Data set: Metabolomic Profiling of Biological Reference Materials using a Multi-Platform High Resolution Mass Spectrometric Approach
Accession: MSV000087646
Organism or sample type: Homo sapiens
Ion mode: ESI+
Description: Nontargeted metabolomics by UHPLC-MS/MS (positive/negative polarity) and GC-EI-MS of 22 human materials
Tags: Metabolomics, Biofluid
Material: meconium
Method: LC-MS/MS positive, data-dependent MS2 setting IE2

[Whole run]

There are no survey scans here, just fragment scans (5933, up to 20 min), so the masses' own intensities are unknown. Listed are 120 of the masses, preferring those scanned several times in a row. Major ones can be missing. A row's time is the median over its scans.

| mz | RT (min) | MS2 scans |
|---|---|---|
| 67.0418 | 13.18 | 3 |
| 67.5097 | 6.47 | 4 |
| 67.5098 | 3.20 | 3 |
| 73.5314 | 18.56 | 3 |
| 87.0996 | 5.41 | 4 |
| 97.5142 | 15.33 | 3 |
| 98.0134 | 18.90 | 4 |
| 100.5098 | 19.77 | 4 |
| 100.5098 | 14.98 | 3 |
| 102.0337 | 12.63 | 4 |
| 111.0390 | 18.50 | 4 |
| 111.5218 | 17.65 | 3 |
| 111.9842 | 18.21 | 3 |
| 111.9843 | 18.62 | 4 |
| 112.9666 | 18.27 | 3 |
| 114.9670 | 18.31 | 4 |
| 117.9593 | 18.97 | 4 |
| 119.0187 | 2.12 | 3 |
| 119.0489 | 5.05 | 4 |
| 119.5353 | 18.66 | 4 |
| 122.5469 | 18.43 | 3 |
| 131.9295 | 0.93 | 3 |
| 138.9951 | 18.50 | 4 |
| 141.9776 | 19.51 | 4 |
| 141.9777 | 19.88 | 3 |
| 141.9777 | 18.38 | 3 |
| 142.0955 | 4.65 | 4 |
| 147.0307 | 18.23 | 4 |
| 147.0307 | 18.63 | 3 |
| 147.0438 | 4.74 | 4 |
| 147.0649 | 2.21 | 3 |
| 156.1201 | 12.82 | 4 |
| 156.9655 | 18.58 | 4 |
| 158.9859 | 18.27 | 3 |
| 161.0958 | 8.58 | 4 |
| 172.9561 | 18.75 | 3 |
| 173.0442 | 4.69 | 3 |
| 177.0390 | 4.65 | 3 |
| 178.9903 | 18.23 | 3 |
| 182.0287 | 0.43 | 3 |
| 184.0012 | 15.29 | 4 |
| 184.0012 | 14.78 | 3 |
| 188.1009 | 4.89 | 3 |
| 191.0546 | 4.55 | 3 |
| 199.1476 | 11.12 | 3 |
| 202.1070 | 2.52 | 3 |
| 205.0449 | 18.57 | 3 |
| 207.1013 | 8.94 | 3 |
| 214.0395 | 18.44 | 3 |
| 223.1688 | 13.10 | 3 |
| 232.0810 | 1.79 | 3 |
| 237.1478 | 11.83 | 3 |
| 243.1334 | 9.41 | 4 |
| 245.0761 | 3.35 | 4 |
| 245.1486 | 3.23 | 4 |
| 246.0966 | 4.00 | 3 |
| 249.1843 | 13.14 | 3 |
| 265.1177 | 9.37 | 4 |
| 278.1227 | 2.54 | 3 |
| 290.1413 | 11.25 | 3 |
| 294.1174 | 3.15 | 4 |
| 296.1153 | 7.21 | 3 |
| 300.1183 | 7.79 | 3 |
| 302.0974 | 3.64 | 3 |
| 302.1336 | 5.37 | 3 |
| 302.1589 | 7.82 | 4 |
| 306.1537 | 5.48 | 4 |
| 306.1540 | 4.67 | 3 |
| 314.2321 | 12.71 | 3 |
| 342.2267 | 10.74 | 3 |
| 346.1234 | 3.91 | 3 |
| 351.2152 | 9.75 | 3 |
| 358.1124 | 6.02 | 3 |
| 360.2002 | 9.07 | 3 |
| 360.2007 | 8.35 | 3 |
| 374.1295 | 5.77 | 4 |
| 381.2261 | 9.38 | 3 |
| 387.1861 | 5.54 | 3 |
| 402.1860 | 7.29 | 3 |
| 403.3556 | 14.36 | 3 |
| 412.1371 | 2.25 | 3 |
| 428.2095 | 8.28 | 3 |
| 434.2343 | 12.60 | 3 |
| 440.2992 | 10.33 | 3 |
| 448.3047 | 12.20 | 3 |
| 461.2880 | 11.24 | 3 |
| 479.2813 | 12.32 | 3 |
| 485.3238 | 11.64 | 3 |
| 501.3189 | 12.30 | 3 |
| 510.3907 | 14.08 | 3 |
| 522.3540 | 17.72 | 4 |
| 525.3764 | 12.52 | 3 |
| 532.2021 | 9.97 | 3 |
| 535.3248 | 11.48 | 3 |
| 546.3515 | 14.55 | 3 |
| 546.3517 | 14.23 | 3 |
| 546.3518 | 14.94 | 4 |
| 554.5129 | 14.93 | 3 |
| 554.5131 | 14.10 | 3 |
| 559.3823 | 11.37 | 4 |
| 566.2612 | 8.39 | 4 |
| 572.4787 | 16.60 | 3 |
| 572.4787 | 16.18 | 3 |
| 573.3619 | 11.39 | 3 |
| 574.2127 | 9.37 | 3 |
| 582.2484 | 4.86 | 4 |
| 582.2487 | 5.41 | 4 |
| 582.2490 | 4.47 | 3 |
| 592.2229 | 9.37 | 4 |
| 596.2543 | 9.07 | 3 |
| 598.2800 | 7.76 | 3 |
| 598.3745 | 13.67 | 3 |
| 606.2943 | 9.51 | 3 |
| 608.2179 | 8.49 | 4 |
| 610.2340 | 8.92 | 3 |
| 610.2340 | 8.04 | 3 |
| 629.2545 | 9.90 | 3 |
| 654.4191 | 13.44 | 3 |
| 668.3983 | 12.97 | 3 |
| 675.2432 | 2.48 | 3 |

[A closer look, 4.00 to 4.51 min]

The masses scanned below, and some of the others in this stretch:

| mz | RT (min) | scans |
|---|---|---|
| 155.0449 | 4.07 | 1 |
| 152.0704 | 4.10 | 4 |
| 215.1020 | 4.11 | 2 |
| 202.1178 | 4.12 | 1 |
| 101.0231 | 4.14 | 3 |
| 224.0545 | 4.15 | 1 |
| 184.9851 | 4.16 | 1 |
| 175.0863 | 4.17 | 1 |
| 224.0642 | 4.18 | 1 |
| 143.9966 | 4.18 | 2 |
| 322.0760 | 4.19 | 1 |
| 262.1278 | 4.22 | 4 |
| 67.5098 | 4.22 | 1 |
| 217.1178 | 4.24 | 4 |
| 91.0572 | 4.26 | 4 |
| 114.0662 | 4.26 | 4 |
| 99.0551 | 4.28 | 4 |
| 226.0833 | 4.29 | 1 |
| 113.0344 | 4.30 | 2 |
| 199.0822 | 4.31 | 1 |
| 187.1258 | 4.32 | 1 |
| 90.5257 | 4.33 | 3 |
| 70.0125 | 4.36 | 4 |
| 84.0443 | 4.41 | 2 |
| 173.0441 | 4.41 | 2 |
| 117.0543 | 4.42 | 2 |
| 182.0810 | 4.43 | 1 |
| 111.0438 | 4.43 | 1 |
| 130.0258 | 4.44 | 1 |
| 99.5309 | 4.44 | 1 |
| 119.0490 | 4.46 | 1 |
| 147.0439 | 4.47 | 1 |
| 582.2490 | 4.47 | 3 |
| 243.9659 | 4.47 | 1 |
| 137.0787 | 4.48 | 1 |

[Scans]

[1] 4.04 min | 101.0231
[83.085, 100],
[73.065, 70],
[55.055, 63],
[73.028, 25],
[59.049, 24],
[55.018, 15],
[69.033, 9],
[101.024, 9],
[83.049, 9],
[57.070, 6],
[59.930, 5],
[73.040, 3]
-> Ion formula probably C4H5O3+. Much of the strong signal is not assigned to this ion.

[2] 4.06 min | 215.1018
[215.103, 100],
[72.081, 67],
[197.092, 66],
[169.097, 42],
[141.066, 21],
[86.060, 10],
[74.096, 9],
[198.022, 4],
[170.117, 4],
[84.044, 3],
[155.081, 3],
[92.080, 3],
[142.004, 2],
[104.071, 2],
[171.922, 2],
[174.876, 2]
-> Likely formula C9H14N2O4 ([M+H]+, ion C9H15N2O4+). (p = 0.86).
Peaks: 72.081 C4H10N+ (loss of C5H5NO4); 74.096 C4H12N+ (loss of C5H3NO4); 84.044 C4H6NO+ (loss of C5H9NO3); 86.060 C4H8NO+ (loss of C5H7NO3); 141.066 C6H9N2O2+ (loss of C3H6O2); 155.081 C7H11N2O2+ (loss of C2H4O2); 169.097 C8H13N2O2+ (loss of CH2O2); 197.092 C9H13N2O3+ (loss of H2O); 215.103 C9H15N2O4+ (precursor)

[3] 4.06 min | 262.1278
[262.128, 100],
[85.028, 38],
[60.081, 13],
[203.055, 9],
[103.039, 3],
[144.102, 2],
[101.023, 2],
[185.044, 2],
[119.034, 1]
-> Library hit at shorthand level: CAR 4:1;O2 | C11H19NO6 | [M+H]+. Belongs to acylcarnitine.
Peaks: 60.081 C3H10N+; 85.028 C4H5O2+ (loss of C7H15NO4); 101.023 C4H5O3+ (loss of C7H15NO3); 103.039 C4H7O3+ (loss of C7H13NO3); 144.102 C7H14NO2+ (loss of C4H6O4); 185.044 C8H9O5+; 203.055 C8H11O6+ (loss of C3H9N); 262.128 C11H20NO6+ (precursor)

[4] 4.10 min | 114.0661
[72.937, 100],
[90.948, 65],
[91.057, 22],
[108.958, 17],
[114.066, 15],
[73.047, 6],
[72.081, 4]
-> Composition C4H8N3O+; not identified further. This scan alone may not settle the call. Much of the strong signal is not assigned to this ion.

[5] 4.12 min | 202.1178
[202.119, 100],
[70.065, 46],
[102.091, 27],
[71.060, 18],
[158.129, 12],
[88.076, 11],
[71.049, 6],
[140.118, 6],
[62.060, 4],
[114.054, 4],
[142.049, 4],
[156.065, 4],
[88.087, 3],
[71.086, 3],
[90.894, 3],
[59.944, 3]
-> Tentatively 2-Oxo-5-(3,3-dimethylguanidine-1-yl)pentanoic acid, CN(C)C(N)=NCCCC(=O)C(=O)O (C8H15N3O3, [M+H]+). (p = 0.58). Likely class: Carboxylic acids and derivatives.
Peaks: 62.060 C2H8NO+ (loss of C6H8N2O2); 70.065 C4H8N+ (loss of C4H8N2O3); 71.049 C4H7O+ (loss of C4H9N3O2); 71.060 C3H7N2+ (loss of C5H9NO3); 71.086 C5H11+ (loss of C3H5N3O3); 88.076 C4H10NO+ (loss of C4H6N2O2); 88.087 C3H10N3+ (loss of C5H6O3); 102.091 C5H12NO+ (loss of C3H4N2O2); 114.054 C5H8NO2+ (loss of C3H8N2O); 140.118 C7H14N3+ (loss of CH2O3); 142.049 C6H8NO3+ (loss of C2H8N2); 156.065 C7H10NO3+ (loss of CH6N2); 158.129 C7H16N3O+ (loss of CO2); 202.119 C8H16N3O3+ (precursor)
Candidates for C8H15N3O3 [M+H]+, with the chance of each: 2-Oxo-5-(3,3-dimethylguanidine-1-yl)pentanoic acid, CN(C)C(N)=NCCCC(=O)C(=O)O 58%; 5-(3,3'-dimethylguanidino)-2-oxopentanoate, CN=C(NC)NCCCC(=O)C(=O)O 33%; none of these 9%

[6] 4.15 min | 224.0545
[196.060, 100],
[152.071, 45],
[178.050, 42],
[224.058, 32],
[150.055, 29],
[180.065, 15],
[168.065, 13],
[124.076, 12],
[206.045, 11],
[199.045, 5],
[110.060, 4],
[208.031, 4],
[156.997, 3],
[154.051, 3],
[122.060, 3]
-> Composition C10H10NO5+; not identified further. (p = 0.99).
Peaks: 110.060 C6H8NO+ (loss of C4H2O4); 124.076 C7H10NO+ (loss of C3O4); 150.055 C8H8NO2+ (loss of C2H2O3); 152.071 C8H10NO2+ (loss of C2O3); 168.065 C8H10NO3+ (loss of C2O2); 178.050 C9H8NO3+ (loss of CH2O2); 180.065 C9H10NO3+ (loss of CO2); 196.060 C9H10NO4+ (loss of CO); 206.045 C10H8NO4+ (loss of H2O)

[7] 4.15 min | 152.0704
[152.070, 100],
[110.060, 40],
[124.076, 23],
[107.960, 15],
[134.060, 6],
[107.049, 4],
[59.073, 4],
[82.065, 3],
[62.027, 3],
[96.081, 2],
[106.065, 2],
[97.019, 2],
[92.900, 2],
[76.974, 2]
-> Composition C8H10NO2+; not identified further. (p = 1.00).
Peaks: 82.065 C5H8N+ (loss of C3H2O2); 96.081 C6H10N+ (loss of C2O2); 106.065 C7H8N+ (loss of CH2O2); 107.049 C7H7O+ (loss of CH3NO); 110.060 C6H8NO+ (loss of C2H2O); 124.076 C7H10NO+ (loss of CO); 134.060 C8H8NO+ (loss of H2O); 152.070 C8H10NO2+ (precursor)

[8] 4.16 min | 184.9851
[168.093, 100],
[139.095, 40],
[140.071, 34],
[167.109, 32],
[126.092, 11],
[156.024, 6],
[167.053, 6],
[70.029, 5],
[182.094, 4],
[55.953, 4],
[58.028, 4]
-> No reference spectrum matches. Formula: undetermined.

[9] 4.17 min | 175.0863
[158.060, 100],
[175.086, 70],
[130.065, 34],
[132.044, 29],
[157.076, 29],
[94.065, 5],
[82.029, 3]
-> Likely formula C10H10N2O ([M+H]+, ion C10H11N2O+). (p = 0.81).
Peaks: 94.065 C6H8N+ (loss of C4H3NO); 130.065 C9H8N+ (loss of CH3NO); 132.044 C8H6NO+ (loss of C2H5N); 157.076 C10H9N2+ (loss of H2O); 158.060 C10H8NO+ (loss of NH3); 175.086 C10H11N2O+ (precursor)

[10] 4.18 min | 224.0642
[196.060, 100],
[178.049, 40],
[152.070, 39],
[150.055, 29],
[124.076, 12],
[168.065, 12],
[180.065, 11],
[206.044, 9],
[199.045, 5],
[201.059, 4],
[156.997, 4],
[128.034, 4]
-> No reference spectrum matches. Formula: undetermined.

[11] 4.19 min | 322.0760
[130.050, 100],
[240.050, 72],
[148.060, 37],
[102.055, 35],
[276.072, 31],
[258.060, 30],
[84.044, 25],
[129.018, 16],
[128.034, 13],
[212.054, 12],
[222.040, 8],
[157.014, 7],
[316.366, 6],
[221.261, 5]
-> Likely formula C11H15NO10 ([M+H]+, ion C11H16NO10+). (p = 0.99). Likely class: Carboxylic acids and derivatives.
Peaks: 84.044 C4H6NO+; 102.055 C4H8NO2+; 128.034 C5H6NO3+ (loss of C6H10O7); 129.018 C5H5O4+ (loss of C6H11NO6); 130.050 C5H8NO3+ (loss of C6H8O7); 148.060 C5H10NO4+ (loss of C6H6O6); 157.014 C6H5O5+ (loss of C5H11NO5); 212.054 C9H10NO5+ (loss of C2H6O5); 222.040 C10H8NO5+; 240.050 C10H10NO6+; 258.060 C10H12NO7+ (loss of CH2O2 + H2O); 276.072 C10H14NO8+ (loss of CH2O2)
Candidates for C11H15NO10 [M+H]+, with the chance of each: O=C(O)CCC(NC(=O)CC(O)(CC(=O)O)C(=O)O)C(=O)O 41%; O=C(O)CCC(NC(=O)C(O)(CC(=O)O)CC(=O)O)C(=O)O 18%; NC(CCC(=O)O)C(=O)OC(CC(=O)O)(CC(=O)O)C(=O)O 4%; NC(CCC(=O)OC(CC(=O)O)(CC(=O)O)C(=O)O)C(=O)O 4%; NC(CCC(=O)OC(C(=O)O)C(CC(=O)O)C(=O)O)C(=O)O 4%; none of these 29%

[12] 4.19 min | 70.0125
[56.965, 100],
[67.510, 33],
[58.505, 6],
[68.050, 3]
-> Likely inorganic or metal-containing ion. This scan alone may not settle the call. (p = 0.78)

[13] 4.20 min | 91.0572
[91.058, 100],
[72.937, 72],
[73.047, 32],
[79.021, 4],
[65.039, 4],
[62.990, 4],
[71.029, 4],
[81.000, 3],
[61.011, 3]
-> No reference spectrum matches. Formula: undetermined. Mass differences fit H2O to 73.047.

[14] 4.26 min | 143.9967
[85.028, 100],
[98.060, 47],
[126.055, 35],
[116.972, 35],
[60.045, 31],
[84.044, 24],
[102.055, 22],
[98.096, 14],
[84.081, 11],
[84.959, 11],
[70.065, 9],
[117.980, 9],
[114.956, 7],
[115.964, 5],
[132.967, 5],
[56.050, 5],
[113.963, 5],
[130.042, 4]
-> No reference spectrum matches. Formula: undetermined.

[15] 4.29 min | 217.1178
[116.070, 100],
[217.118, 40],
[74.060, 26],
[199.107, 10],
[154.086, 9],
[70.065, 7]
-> Level 2: H-thr-pro-oh | C9H16N2O4 | [M+H]+ | CC(O)C(N)C(=O)N1CCCC1C(=O)O. Belongs to Organic acids and derivatives > Carboxylic acids and derivatives.
Peaks: 70.065 C4H8N+ pyrrolinium (proline/pyrrolidine immonium); 74.060 C3H8NO+ (loss of C6H9NO3); 116.070 C5H10NO2+ (piece *N1CCCC1C(=O)O); 154.086 C8H12NO2+ (loss of CH5NO2); 199.107 C9H15N2O3+ (loss of H2O); 217.118 C9H17N2O4+ (precursor)

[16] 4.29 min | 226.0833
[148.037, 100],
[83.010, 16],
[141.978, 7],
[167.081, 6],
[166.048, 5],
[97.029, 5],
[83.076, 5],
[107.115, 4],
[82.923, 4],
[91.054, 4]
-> Ion formula probably C9H17KNO3+. Another ion of the same compound would help confirm this.

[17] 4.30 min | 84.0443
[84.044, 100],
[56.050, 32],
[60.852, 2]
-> Likely formula C4H5NO ([M+H]+, ion C4H6NO+). This scan alone may not settle the call. (p = 0.83).
Peaks: 56.050 C3H6N+ (loss of CO); 84.044 C4H6NO+ (precursor)
Candidates for C4H5NO [M+H]+, with the chance of each: 3-methylideneazetidin-2-one, C=C1CNC1=O 7%; 3-ethenylaziridin-2-one, C=CC1NC1=O 4%; allyl isocyanate, C=CCN=C=O 3%; none of these 86%

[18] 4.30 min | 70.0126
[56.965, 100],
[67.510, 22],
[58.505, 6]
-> Likely inorganic or metal-containing ion. This scan alone may not settle the call. (p = 0.76)

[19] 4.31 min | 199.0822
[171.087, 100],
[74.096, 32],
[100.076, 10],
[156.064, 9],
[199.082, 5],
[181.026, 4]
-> Likely formula C7H10N4O3 ([M+H]+, ion C7H11N4O3+). (p = 1.00).
Peaks: 100.076 C5H10NO+ (loss of C2HN3O2); 171.087 C6H11N4O2+ (loss of CO); 199.082 C7H11N4O3+ (precursor)
Candidates for C7H10N4O3 [M+H]+, with the chance of each: 6-Amino-5-(N-methylformylamino)-1-methyluracil, CN(C=O)c1c(N)n(C)c(=O)[nH]c1=O 23%; none of these 77%

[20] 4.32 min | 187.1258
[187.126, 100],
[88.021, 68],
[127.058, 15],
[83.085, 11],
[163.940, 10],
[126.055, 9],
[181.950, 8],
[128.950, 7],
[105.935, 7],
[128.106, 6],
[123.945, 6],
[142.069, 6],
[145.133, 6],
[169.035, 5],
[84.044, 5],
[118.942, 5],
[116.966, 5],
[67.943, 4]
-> Tentatively 3-cyclohexyl-1,1-dimethylthiourea, CN(C)C(=S)NC1CCCCC1 (C9H18N2S, [M+H]+). This scan alone may not settle the call. (p = 0.69).
Peaks: 83.085 C6H11+ (loss of C3H8N2S); 88.021 C3H6NS+ (loss of C6H13N); 127.058 C7H11S+ (loss of C2H8N2); 142.069 C7H12NS+ (loss of C2H7N); 187.126 C9H19N2S+ (precursor)
Candidates for C9H18N2S [M+H]+, with the chance of each: 3-cyclohexyl-1,1-dimethylthiourea, CN(C)C(=S)NC1CCCCC1 69%; none of these 31%

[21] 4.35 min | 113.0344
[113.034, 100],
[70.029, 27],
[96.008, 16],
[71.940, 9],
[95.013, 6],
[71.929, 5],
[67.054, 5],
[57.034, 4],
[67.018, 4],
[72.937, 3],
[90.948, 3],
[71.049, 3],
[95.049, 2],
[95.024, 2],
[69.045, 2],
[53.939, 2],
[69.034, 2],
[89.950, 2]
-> Likely formula C4H4N2O2 ([M+H]+, ion C4H5N2O2+). (p = 0.99).
Peaks: 57.034 C3H5O+ (loss of CN2O); 69.045 C3H5N2+ (loss of CO2); 70.029 C3H4NO+ (loss of HNCO); 95.024 C4H3N2O+ (loss of H2O); 96.008 C4H2NO2+ (loss of NH3); 113.034 C4H5N2O2+ (precursor)
Candidates for C4H4N2O2 [M+H]+, with the chance of each: Uracil, O=c1cc[nH]c(=O)[nH]1 50%; none of these 50%

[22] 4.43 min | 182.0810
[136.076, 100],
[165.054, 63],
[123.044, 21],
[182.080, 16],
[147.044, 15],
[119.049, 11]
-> Tyrosine, C9H11NO3, [M+H]+, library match (level 2). SMILES NC(Cc1ccc(O)cc1)C(=O)O A positional isomer or stereoisomer could give the same spectrum. Class: Carboxylic acids and derivatives.
Peaks: 119.049 C8H7O+ (loss of CH5NO2); 123.044 C7H7O2+ (loss of C2H5NO); 136.076 C8H10NO+ (loss of CH2O2); 147.044 C9H7O2+ (loss of H2O + NH3); 165.054 C9H9O3+ (loss of NH3); 182.080 C9H12NO3+ (precursor)

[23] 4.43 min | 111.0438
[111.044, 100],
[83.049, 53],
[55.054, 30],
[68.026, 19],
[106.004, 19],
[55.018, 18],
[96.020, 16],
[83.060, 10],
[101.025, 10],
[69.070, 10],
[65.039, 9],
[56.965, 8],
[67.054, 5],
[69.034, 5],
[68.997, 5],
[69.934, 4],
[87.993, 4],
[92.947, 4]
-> Composition C6H7O2+; not identified further. (p = 1.00).
Peaks: 55.018 C3H3O+ (loss of C3H4O); 55.054 C4H7+ (loss of C2O2); 65.039 C5H5+ (loss of CH2O2); 67.054 C5H7+ (loss of CO2); 68.997 C3HO2+ (loss of C3H6); 69.034 C4H5O+ (loss of C2H2O); 83.049 C5H7O+ (loss of CO); 96.020 C5H4O2+•; 111.044 C6H7O2+ (precursor)
Candidates for C6H6O2 [M+H]+, with the chance of each: Resorcinol, Oc1cccc(O)c1 32%; Hydroquinone, Oc1ccc(O)cc1 5%; none of these 63%

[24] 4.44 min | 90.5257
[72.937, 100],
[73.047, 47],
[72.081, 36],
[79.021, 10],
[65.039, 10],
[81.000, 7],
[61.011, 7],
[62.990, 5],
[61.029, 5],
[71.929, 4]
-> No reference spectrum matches. Formula: undetermined.

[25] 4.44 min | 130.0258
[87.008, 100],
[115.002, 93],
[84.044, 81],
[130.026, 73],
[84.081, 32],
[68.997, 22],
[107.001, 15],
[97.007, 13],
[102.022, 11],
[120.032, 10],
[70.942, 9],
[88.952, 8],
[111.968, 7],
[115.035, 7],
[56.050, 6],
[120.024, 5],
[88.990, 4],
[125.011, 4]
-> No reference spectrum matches. Formula: undetermined. Fragments with one fitting formula: 115.002 C4H3O4+, 87.008 C3H3O3+.

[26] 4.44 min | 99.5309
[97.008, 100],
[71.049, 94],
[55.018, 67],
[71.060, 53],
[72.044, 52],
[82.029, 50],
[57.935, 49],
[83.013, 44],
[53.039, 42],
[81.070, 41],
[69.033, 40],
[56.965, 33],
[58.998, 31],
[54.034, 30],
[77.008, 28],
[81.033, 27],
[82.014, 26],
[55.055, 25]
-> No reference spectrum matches. Formula: undetermined.

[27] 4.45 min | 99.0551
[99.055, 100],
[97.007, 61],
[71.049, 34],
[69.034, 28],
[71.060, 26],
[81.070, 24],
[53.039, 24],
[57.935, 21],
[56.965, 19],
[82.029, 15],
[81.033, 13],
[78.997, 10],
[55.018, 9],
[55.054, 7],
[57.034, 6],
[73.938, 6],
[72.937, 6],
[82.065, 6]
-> Composition C4H7N2O+; not identified further.

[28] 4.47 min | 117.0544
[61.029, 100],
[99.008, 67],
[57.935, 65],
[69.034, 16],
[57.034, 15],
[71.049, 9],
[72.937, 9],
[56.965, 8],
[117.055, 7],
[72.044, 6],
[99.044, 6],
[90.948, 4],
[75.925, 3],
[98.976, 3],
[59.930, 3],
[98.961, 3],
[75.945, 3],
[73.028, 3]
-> Likely formula C5H8O3 ([M+H]+, ion C5H9O3+).

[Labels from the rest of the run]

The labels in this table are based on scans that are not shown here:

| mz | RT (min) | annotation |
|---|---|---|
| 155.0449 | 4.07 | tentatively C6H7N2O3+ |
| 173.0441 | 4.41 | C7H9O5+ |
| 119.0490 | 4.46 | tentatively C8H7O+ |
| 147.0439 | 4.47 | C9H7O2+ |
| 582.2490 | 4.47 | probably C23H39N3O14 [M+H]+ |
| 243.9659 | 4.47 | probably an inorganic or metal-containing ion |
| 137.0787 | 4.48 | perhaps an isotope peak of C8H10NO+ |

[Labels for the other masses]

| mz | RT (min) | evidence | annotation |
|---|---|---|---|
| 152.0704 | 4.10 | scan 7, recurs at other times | C8H10NO2+ (perhaps background, or a peak's tail) |
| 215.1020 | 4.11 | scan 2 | probably C9H14N2O4 [M+H]+ |
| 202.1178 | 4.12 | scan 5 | tentatively 2-Oxo-5-(3,3-dimethylguanidine-1-yl)pentanoic acid, C8H15N3O3 [M+H]+ |
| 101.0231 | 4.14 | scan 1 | tentatively C4H5O3+ (the spectrum may be mixed) |
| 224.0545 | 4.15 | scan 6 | C10H10NO5+ |
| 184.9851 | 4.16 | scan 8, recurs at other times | no label (perhaps background, or a peak's tail) |
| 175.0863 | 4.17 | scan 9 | probably C10H10N2O [M+H]+ |
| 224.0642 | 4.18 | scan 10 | no label |
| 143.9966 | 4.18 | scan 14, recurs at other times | no label (perhaps background, or a peak's tail) |
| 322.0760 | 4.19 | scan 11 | probably C11H15NO10 [M+H]+ |
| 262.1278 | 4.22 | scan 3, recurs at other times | putatively CAR 4:1;O2, C11H19NO6 [M+H]+ (perhaps background, or a peak's tail) |
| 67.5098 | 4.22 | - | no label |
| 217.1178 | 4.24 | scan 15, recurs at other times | putatively H-thr-pro-oh, C9H16N2O4 [M+H]+ (perhaps background, or a peak's tail) |
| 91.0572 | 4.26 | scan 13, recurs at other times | no label (perhaps background, or a peak's tail) |
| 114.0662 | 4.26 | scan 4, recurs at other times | probably C4H8N3O+ (the spectrum may be mixed) (perhaps background, or a peak's tail) |
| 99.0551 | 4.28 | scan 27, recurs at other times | probably C4H7N2O+ (perhaps background, or a peak's tail) |
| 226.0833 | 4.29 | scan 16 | tentatively C9H17KNO3+ |
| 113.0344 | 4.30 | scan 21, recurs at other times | probably C4H4N2O2 [M+H]+ (perhaps background, or a peak's tail) |
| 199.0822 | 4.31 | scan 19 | probably C7H10N4O3 [M+H]+ |
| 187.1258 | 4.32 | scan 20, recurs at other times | tentatively 3-cyclohexyl-1,1-dimethylthiourea, C9H18N2S [M+H]+ (perhaps background, or a peak's tail) |
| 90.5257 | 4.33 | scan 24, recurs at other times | no label (perhaps background, or a peak's tail) |
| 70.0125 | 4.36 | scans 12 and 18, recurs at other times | probably an inorganic or metal-containing ion (perhaps background, or a peak's tail) |
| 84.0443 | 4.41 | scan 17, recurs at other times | probably C4H5NO [M+H]+ (perhaps background, or a peak's tail) |
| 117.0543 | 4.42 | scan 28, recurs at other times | probably C5H8O3 [M+H]+ (perhaps background, or a peak's tail) |
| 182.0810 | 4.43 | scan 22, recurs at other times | putatively Tyrosine, C9H11NO3 [M+H]+ (perhaps background, or a peak's tail) |
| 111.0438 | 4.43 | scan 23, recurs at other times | C6H7O2+ (perhaps background, or a peak's tail) |
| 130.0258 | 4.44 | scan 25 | no label |
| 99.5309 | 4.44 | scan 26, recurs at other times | no label (perhaps background, or a peak's tail) |